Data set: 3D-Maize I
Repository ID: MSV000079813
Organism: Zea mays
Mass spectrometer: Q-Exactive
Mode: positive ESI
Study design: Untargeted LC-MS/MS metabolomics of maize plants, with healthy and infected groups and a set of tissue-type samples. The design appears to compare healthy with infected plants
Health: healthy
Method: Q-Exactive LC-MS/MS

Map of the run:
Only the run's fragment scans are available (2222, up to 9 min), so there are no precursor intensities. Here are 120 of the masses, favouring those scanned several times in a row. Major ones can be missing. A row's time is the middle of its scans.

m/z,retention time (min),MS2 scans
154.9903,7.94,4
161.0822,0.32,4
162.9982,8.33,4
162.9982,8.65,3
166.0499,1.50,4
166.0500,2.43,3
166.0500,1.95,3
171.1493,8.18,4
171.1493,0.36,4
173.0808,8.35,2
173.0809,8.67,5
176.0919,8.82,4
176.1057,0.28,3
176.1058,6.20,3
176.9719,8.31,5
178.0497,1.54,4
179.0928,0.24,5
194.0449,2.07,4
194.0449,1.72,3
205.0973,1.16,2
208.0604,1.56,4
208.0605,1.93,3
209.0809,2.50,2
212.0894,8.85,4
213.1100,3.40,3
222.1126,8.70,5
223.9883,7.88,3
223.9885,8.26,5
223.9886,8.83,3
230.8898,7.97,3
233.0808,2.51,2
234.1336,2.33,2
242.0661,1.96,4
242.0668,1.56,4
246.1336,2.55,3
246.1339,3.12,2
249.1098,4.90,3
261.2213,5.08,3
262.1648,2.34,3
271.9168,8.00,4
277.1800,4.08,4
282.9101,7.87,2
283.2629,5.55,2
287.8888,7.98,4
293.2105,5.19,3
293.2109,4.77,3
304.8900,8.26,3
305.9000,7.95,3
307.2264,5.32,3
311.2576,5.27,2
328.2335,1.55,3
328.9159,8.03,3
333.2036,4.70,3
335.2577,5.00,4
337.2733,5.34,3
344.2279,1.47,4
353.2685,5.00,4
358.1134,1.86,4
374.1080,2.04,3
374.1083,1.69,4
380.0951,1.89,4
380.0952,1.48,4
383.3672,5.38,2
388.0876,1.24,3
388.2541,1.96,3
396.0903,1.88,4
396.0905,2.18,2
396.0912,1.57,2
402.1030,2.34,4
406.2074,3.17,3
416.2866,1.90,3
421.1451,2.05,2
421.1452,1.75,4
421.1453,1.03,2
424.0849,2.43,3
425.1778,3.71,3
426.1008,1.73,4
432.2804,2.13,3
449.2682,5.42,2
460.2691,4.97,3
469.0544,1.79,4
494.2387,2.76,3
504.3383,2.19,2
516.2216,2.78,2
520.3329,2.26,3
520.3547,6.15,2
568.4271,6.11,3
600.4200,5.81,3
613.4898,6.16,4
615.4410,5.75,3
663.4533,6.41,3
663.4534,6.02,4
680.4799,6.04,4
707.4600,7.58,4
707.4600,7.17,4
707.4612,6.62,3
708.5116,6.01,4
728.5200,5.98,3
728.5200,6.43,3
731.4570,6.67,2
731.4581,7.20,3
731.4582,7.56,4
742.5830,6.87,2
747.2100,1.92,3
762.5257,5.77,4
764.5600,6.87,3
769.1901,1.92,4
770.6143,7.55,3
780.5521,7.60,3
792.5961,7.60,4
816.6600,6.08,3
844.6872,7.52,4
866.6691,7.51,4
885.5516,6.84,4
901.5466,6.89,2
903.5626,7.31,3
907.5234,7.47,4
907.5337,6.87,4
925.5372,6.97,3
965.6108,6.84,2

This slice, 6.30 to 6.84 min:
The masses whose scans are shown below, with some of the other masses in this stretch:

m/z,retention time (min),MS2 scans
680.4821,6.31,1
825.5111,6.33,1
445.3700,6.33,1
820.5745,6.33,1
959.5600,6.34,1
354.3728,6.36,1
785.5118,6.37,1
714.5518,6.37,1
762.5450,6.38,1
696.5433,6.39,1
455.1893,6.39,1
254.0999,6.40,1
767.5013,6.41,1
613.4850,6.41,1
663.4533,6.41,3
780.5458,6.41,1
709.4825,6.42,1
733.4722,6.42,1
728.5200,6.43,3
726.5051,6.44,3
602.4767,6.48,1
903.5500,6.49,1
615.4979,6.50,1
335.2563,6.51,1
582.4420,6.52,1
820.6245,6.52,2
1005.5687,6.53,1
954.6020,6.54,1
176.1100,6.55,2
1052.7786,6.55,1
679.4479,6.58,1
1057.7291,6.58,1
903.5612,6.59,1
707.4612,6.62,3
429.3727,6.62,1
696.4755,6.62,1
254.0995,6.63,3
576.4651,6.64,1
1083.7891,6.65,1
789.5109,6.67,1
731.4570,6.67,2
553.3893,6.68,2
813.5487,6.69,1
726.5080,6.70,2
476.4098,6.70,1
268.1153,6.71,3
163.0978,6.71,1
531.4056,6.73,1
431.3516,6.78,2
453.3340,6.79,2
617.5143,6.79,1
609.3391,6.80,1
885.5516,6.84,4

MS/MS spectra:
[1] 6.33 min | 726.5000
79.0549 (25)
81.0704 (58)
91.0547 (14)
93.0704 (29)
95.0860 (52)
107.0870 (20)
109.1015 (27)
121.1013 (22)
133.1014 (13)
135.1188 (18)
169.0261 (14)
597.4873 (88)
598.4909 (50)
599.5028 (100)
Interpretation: By mass alone: 133.1014 C10H13+, 121.1013 C9H13+, 109.1015 C8H13+, 95.0860 C7H11+, 93.0704 C7H9+, 91.0547 C7H7+, 81.0704 C6H9+, 79.0549 C6H7+. Formula: undetermined. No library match.

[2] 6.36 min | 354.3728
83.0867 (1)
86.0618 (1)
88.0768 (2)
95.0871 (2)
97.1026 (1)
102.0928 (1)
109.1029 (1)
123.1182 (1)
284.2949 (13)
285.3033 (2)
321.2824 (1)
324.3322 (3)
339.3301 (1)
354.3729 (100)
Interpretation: Ion C23H48NO+, likely [M+H]+ of C23H47NO; structure open. Confidence 0.93.
Ranked candidates for C23H47NO [M+H]+:
N-(3-methylbutyl)octadecanamide, CCCCCCCCCCCCCCCCCC(=O)NCCC(C)C 11%
amylamine-C18:0, CCCCCCCCCCCCCCCCCC(=O)NCCCCC 9%
none of these 80%
Peak assignments:
83.0867 C6H11+
88.0768 C4H10NO+
284.2949 C18H38NO+ loss of C5H10
354.3729 precursor

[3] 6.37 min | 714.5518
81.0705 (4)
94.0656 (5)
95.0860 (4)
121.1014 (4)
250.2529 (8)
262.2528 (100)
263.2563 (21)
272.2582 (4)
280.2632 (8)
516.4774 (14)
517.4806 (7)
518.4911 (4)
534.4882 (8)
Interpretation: A weak lead: HexCer 34:2;O3, C40H75NO9, [M+H]+. Confidence 0.52.
Peak assignments:
81.0705 C6H9+
94.0656 C6H8N+
95.0860 C7H11+
121.1014 C9H13+
250.2529 C17H32N+
262.2528 C18H32N+
272.2582 C16H34NO2+
280.2632 C18H34NO+
516.4774 C34H62NO2+
534.4882 C34H64NO3+

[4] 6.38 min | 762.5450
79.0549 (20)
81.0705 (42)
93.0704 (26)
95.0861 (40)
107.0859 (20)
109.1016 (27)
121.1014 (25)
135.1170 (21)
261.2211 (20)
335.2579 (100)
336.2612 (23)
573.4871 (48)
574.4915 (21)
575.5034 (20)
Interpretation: By mass alone: 135.1170 C10H15+, 121.1014 C9H13+, 109.1016 C8H13+, 107.0859 C8H11+, 95.0861 C7H11+, 93.0704 C7H9+, 81.0705 C6H9+, 79.0549 C6H7+. Formula: undetermined. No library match.

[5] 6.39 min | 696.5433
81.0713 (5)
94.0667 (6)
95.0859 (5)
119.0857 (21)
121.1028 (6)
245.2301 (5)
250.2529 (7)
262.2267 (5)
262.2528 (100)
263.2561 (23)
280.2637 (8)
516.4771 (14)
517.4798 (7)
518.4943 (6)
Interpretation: Comes out with scan 3, and together they fit one molecule, C40H75NO9, as [M+H]+ there and [M+H-H2O]+ here. Going by this scan only: A weak lead: HexCer 34:3;O2, C40H73NO8, [M+H]+. Confidence 0.54.
Peak assignments:
95.0859 C7H11+
119.0857 C9H11+
250.2529 C17H32N+
262.2528 C18H32N+
280.2637 C18H34NO+
518.4943 C34H64NO2+

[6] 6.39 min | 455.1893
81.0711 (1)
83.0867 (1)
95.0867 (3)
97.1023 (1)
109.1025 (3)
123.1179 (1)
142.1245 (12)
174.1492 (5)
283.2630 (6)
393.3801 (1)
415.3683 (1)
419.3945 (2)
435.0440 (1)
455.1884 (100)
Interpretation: The ion is C20H32NaO10+. This ion alone may not settle the call.

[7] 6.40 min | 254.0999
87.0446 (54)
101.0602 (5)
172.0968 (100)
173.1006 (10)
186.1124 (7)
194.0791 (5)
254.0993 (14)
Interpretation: [M+Na]+ of C10H17NO5; best candidate, uncertain: 2-[acetyl(2-acetyloxyethyl)amino]ethyl acetate, CC(=O)OCCN(CCOC(C)=O)C(C)=O. Confidence 0.65. Likely class: Carboxylic acids and derivatives.
Ranked candidates for C10H17NO5 [M+Na]+:
2-[acetyl(2-acetyloxyethyl)amino]ethyl acetate, CC(=O)OCCN(CCOC(C)=O)C(C)=O 65%
none of these 35%
Peak assignments:
87.0446 C4H7O2+
101.0602 C5H9O2+
172.0968 C8H14NO3+ loss of C2H3NaO2
186.1124 C9H16NO3+ loss of CHNaO2
194.0791 C8H13NNaO3+ loss of C2H4O2
254.0993 precursor

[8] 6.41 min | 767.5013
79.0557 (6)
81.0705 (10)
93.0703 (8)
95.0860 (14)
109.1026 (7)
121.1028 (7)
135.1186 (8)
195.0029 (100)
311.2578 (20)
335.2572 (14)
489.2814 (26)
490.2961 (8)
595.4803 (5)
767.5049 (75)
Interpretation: By mass alone: 95.0860 C7H11+, 93.0703 C7H9+, 81.0705 C6H9+. Formula: undetermined. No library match.

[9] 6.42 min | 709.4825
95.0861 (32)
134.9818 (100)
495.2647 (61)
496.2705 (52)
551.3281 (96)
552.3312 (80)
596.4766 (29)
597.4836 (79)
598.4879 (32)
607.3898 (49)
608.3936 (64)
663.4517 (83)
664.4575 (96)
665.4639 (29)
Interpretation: Best ion formula, uncertain: C38H71NaO8P+. Some main peaks are unassigned, so the spectrum may be mixed.

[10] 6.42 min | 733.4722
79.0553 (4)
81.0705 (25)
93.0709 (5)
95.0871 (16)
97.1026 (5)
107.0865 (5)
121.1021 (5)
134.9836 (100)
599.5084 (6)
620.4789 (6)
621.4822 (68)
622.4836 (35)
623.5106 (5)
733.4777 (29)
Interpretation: By mass alone: 107.0865 C8H11+, 81.0705 C6H9+. Formula: undetermined. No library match.

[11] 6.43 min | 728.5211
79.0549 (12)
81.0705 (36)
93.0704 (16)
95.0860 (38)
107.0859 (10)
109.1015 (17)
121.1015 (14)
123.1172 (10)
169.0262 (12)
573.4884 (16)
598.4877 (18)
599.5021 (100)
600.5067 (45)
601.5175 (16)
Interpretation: Best ion formula, uncertain: C40H75NO8P+. Confidence 0.85.
Peak assignments:
79.0549 C6H7+
81.0705 C6H9+
93.0704 C7H9+
95.0860 C7H11+
107.0859 C8H11+
109.1015 C8H13+
121.1015 C9H13+
123.1172 C9H15+
169.0262 C4H10O5P+
573.4884 C37H65O4+

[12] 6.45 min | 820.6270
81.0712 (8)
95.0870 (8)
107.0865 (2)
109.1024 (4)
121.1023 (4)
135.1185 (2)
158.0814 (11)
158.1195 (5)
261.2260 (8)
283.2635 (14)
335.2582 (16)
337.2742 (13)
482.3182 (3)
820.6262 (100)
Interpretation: By mass alone: 158.0814 C7H12NO3+, 107.0865 C8H11+. Formula: undetermined. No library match.

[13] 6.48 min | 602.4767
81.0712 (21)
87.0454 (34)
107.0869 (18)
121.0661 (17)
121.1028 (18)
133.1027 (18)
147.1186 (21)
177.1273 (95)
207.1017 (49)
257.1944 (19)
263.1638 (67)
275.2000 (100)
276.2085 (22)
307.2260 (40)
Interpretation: Formula: undetermined. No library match.

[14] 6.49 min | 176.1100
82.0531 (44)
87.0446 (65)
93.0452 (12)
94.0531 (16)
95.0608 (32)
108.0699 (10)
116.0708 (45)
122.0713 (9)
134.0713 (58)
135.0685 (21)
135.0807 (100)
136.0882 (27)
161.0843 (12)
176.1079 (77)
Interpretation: Best ion formula, uncertain: C11H14NO+.

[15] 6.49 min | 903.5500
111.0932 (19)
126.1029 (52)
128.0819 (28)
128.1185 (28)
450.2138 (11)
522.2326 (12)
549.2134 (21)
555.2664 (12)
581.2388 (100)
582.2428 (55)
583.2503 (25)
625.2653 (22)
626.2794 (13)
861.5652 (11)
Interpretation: By mass alone: 128.1185 C6H14N3+, 128.0819 C5H10N3O+, 126.1029 C6H12N3+. Formula: undetermined. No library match.

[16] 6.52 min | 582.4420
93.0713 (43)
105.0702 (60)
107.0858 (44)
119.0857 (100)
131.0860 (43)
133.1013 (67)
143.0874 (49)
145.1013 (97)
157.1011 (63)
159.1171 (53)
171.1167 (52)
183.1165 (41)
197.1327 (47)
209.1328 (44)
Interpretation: By mass alone: 171.1167 C13H15+, 159.1171 C12H15+, 157.1011 C12H13+, 145.1013 C11H13+, 133.1013 C10H13+, 131.0860 C10H11+, 119.0857 C9H11+, 107.0858 C8H11+, 105.0702 C8H9+. Formula: undetermined. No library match.

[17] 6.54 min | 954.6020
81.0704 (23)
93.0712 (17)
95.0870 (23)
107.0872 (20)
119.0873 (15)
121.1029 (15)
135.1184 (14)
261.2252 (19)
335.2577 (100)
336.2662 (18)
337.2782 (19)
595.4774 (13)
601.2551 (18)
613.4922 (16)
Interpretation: By mass alone: 81.0704 C6H9+. Formula: undetermined. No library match.

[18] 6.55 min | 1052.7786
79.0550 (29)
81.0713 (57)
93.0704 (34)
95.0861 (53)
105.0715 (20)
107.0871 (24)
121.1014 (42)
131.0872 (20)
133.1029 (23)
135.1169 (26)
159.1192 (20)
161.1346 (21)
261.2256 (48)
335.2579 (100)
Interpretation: By mass alone: 135.1169 C10H15+, 121.1014 C9H13+, 95.0861 C7H11+, 93.0704 C7H9+, 79.0550 C6H7+. Formula: undetermined. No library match.

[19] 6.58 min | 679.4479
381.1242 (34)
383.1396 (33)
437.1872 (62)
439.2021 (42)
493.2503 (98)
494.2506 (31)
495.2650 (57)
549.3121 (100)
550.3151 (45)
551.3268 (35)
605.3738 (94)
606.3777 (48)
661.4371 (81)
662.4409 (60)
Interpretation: Best ion formula, uncertain: C42H64O5P+. This scan alone may not settle the call.

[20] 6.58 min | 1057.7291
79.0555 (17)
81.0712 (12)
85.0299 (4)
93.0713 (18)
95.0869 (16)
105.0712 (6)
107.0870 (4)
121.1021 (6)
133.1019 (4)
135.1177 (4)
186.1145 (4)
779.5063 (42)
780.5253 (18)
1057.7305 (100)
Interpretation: By mass alone: 135.1177 C10H15+, 133.1019 C10H13+, 121.1021 C9H13+. Formula: undetermined. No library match.

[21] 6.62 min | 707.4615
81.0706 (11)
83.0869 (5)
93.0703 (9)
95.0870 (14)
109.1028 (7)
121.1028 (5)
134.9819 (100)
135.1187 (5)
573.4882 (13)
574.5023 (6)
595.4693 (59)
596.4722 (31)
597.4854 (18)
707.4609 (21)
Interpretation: Best ion formula, uncertain: C38H69NaO8P+. This scan alone may not settle the call. Confidence 0.78.
Ranked candidates for C38H69O8P [M+Na]+:
CCC=CCC=CCC=CCCCCCCCC(=O)OC(COC(=O)CCCCCCCCCCCCCCC)COP(=O)(O)OC 12%
CCCC=CCC=CCCCCCCCC(=O)OC(COC(=O)CCCCCCCC=CCCCCCCCC)COP(=O)(O)OC 4%
CCC=CCC=CCC=CCCCCCCCCCC(=O)OC(COC(=O)CCCCCCCCCCCCC)COP(=O)(O)OC 4%
none of these 80%
Peak assignments:
81.0706 C6H9+
93.0703 C7H9+
134.9819 CH5NaO4P+
597.4854 C37H66NaO4+
707.4609 precursor

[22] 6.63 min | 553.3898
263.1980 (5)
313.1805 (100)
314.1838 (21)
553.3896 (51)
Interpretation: Ion C30H58NaO5S+, likely [M+Na]+ of C30H58O5S; structure open. Confidence 0.71.
Ranked candidates for C30H58O5S [M+Na]+:
Didodecyl 3,3'-sulphinylbispropionate, CCCCCCCCCCCCOC(=O)CC[S+]([O-])CCC(=O)OCCCCCCCCCCCC 37%
none of these 63%
Peak assignments:
263.1980 C15H28NaO2+
313.1805 C15H30NaO3S+
553.3896 precursor

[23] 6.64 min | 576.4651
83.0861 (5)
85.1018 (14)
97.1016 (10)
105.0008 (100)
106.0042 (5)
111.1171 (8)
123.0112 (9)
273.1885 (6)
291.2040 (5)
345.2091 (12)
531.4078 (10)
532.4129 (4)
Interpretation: Ion C32H66NO5S+, likely [M+NH4]+ of C32H62O5S; structure open. Confidence 0.81. Likely class: Carboxylic acids and derivatives.
Ranked candidates for C32H62O5S [M+NH4]+:
CCCCCCCCCCCCCCOC(=O)CCS(=O)CCC(=O)OCCCCCCCCCCCC (in silico) 19%
none of these 81%
Peak assignments:
83.0861 C6H11+
85.1018 C6H13+
97.1016 C7H13+
105.0008 C3H5O2S+
111.1171 C8H15+
123.0112 C3H7O3S+
273.1885 C15H29O2S+
531.4078 C30H59O5S+ loss of C2H7N

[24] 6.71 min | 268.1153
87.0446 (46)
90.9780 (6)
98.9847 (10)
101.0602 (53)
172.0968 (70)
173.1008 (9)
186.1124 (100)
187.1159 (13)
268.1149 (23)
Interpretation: Ion C11H19NNaO5+, likely [M+Na]+ of C11H19NO5; structure open. Confidence 0.84. Likely class: Carboxylic acids and derivatives. This ion alone may not settle the call.
Peak assignments:
87.0446 C4H7O2+
101.0602 C5H9O2+
172.0968 C8H14NO3+ loss of C3H5NaO2
186.1124 C9H16NO3+ loss of C2H3NaO2
268.1149 precursor

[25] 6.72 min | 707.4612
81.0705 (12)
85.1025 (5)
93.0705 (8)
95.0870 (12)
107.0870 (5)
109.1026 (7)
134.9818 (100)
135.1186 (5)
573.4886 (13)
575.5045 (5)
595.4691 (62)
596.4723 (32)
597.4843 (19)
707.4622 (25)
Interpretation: Tentatively CCCCCC=CCC=CCCCCCCCC(=O)OC(COC(=O)CCCCCCCC=CCCCCCC)COP(=O)(O)OC or a related isomer (C38H69O8P, [M+Na]+). This ion alone may not settle the call. Confidence 0.50.
Peak assignments:
81.0705 C6H9+
93.0705 C7H9+
134.9818 CH5NaO4P+
707.4622 precursor

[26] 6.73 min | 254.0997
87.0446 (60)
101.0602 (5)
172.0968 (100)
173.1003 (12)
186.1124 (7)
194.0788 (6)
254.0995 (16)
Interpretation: [M+Na]+ of C10H17NO5; best candidate, uncertain: 2-[acetyl(2-acetyloxyethyl)amino]ethyl acetate, CC(=O)OCCN(CCOC(C)=O)C(C)=O. Confidence 0.65. Likely class: Carboxylic acids and derivatives.
Ranked candidates for C10H17NO5 [M+Na]+:
2-[acetyl(2-acetyloxyethyl)amino]ethyl acetate, CC(=O)OCCN(CCOC(C)=O)C(C)=O 65%
none of these 35%
Peak assignments:
87.0446 C4H7O2+
101.0602 C5H9O2+
172.0968 C8H14NO3+ loss of C2H3NaO2
186.1124 C9H16NO3+ loss of CHNaO2
194.0788 C8H13NNaO3+ loss of C2H4O2
254.0995 precursor

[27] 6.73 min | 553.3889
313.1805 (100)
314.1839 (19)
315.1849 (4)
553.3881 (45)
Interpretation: Ion C30H58NaO5S+, likely [M+Na]+ of C30H58O5S; structure open. Confidence 0.71.
Ranked candidates for C30H58O5S [M+Na]+:
Didodecyl 3,3'-sulphinylbispropionate, CCCCCCCCCCCCOC(=O)CC[S+]([O-])CCC(=O)OCCCCCCCCCCCC 37%
none of these 63%
Peak assignments:
313.1805 C15H30NaO3S+
553.3881 precursor

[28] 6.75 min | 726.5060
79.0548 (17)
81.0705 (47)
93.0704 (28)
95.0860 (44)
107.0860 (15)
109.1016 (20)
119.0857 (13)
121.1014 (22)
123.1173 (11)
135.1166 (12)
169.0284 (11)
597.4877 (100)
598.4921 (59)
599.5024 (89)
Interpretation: The ion is C40H73NO8P+. Confidence 0.98. Likely class: Glycerophospholipids.
Peak assignments:
79.0548 C6H7+
81.0705 C6H9+
93.0704 C7H9+
95.0860 C7H11+
107.0860 C8H11+
109.1016 C8H13+
119.0857 C9H11+
121.1014 C9H13+
123.1173 C9H15+
135.1166 C10H15+

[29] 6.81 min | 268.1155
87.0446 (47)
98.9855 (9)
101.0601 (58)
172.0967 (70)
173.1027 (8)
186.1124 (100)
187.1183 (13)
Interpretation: Ion C11H19NNaO5+, likely [M+Na]+ of C11H19NO5; structure open. Confidence 0.82. Likely class: Carboxylic acids and derivatives. This ion alone may not settle the call.
Peak assignments:
87.0446 C4H7O2+
101.0601 C5H9O2+
172.0967 C8H14NO3+ loss of C3H5NaO2
186.1124 C9H16NO3+ loss of C2H3NaO2

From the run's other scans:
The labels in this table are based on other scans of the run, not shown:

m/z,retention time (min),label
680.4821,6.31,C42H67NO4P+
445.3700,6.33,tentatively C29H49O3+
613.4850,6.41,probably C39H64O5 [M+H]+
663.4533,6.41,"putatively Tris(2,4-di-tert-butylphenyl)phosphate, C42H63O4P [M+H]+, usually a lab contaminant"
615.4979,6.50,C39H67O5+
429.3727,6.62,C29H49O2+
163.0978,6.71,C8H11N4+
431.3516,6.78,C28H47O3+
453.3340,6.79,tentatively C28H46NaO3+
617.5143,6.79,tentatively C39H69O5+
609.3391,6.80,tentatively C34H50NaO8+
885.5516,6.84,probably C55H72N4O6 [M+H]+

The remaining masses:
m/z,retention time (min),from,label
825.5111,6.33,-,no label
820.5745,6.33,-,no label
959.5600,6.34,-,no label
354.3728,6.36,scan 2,probably C23H47NO [M+H]+
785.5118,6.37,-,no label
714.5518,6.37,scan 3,"tentatively HexCer 34:2;O3, C40H75NO9 [M+H]+"
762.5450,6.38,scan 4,no label
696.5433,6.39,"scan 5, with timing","tentatively HexCer 34:3;O2, C40H73NO8 [M+H]+, though it may just be [M+H-H2O]+ of the molecule that gives 714.5518 (tentatively HexCer 34:2;O3)"
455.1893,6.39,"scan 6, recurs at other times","probably C20H32NaO10+ (perhaps background, or a peak's tail)"
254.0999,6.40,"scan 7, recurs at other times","tentatively 2-[acetyl(2-acetyloxyethyl)amino]ethyl acetate, C10H17NO5 [M+Na]+, usually a lab contaminant (perhaps background, or a peak's tail)"
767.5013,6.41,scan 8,no label
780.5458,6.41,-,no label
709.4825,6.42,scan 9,tentatively C38H71NaO8P+ (the spectrum may be mixed)
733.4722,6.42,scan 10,no label
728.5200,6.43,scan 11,tentatively C40H75NO8P+
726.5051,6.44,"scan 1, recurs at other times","no label (perhaps background, or a peak's tail)"
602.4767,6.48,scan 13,no label
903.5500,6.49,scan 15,no label
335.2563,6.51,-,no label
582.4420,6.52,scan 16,no label
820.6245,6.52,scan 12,no label
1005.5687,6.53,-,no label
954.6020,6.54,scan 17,no label
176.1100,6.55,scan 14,tentatively C11H14NO+
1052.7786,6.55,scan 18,no label
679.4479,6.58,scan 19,tentatively C42H64O5P+
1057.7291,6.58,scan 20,no label
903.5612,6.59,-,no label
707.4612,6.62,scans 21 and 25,"tentatively CCCCCC=CCC=CCCCCCCCC(=O)OC(COC(=O)CCCCCCCC=CCCCCCC)COP(=O)(O)OC or an isomer, C38H69O8P [M+Na]+"
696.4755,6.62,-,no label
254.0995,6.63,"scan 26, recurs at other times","tentatively 2-[acetyl(2-acetyloxyethyl)amino]ethyl acetate, C10H17NO5 [M+Na]+, usually a lab contaminant (perhaps background, or a peak's tail)"
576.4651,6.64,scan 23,probably C32H62O5S [M+NH4]+
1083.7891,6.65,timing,probably [2M+Na]+ of the molecule that gives 553.3893 (C30H58O5S)
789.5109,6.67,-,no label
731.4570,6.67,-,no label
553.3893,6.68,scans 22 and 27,probably C30H58O5S [M+Na]+
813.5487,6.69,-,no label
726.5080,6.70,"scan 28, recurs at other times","C40H73NO8P+ (perhaps background, or a peak's tail)"
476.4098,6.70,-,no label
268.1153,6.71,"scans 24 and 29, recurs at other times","probably C11H19NO5 [M+Na]+ (perhaps background, or a peak's tail)"
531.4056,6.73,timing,probably [M+H]+ of the molecule that gives 553.3893 (C30H58O5S)

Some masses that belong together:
- At 6.68 min, 3 masses probably come from one molecule, C30H58O5S: 553.3893 [M+Na]+, 531.4056 [M+H]+ and 1083.7891 [2M+Na]+.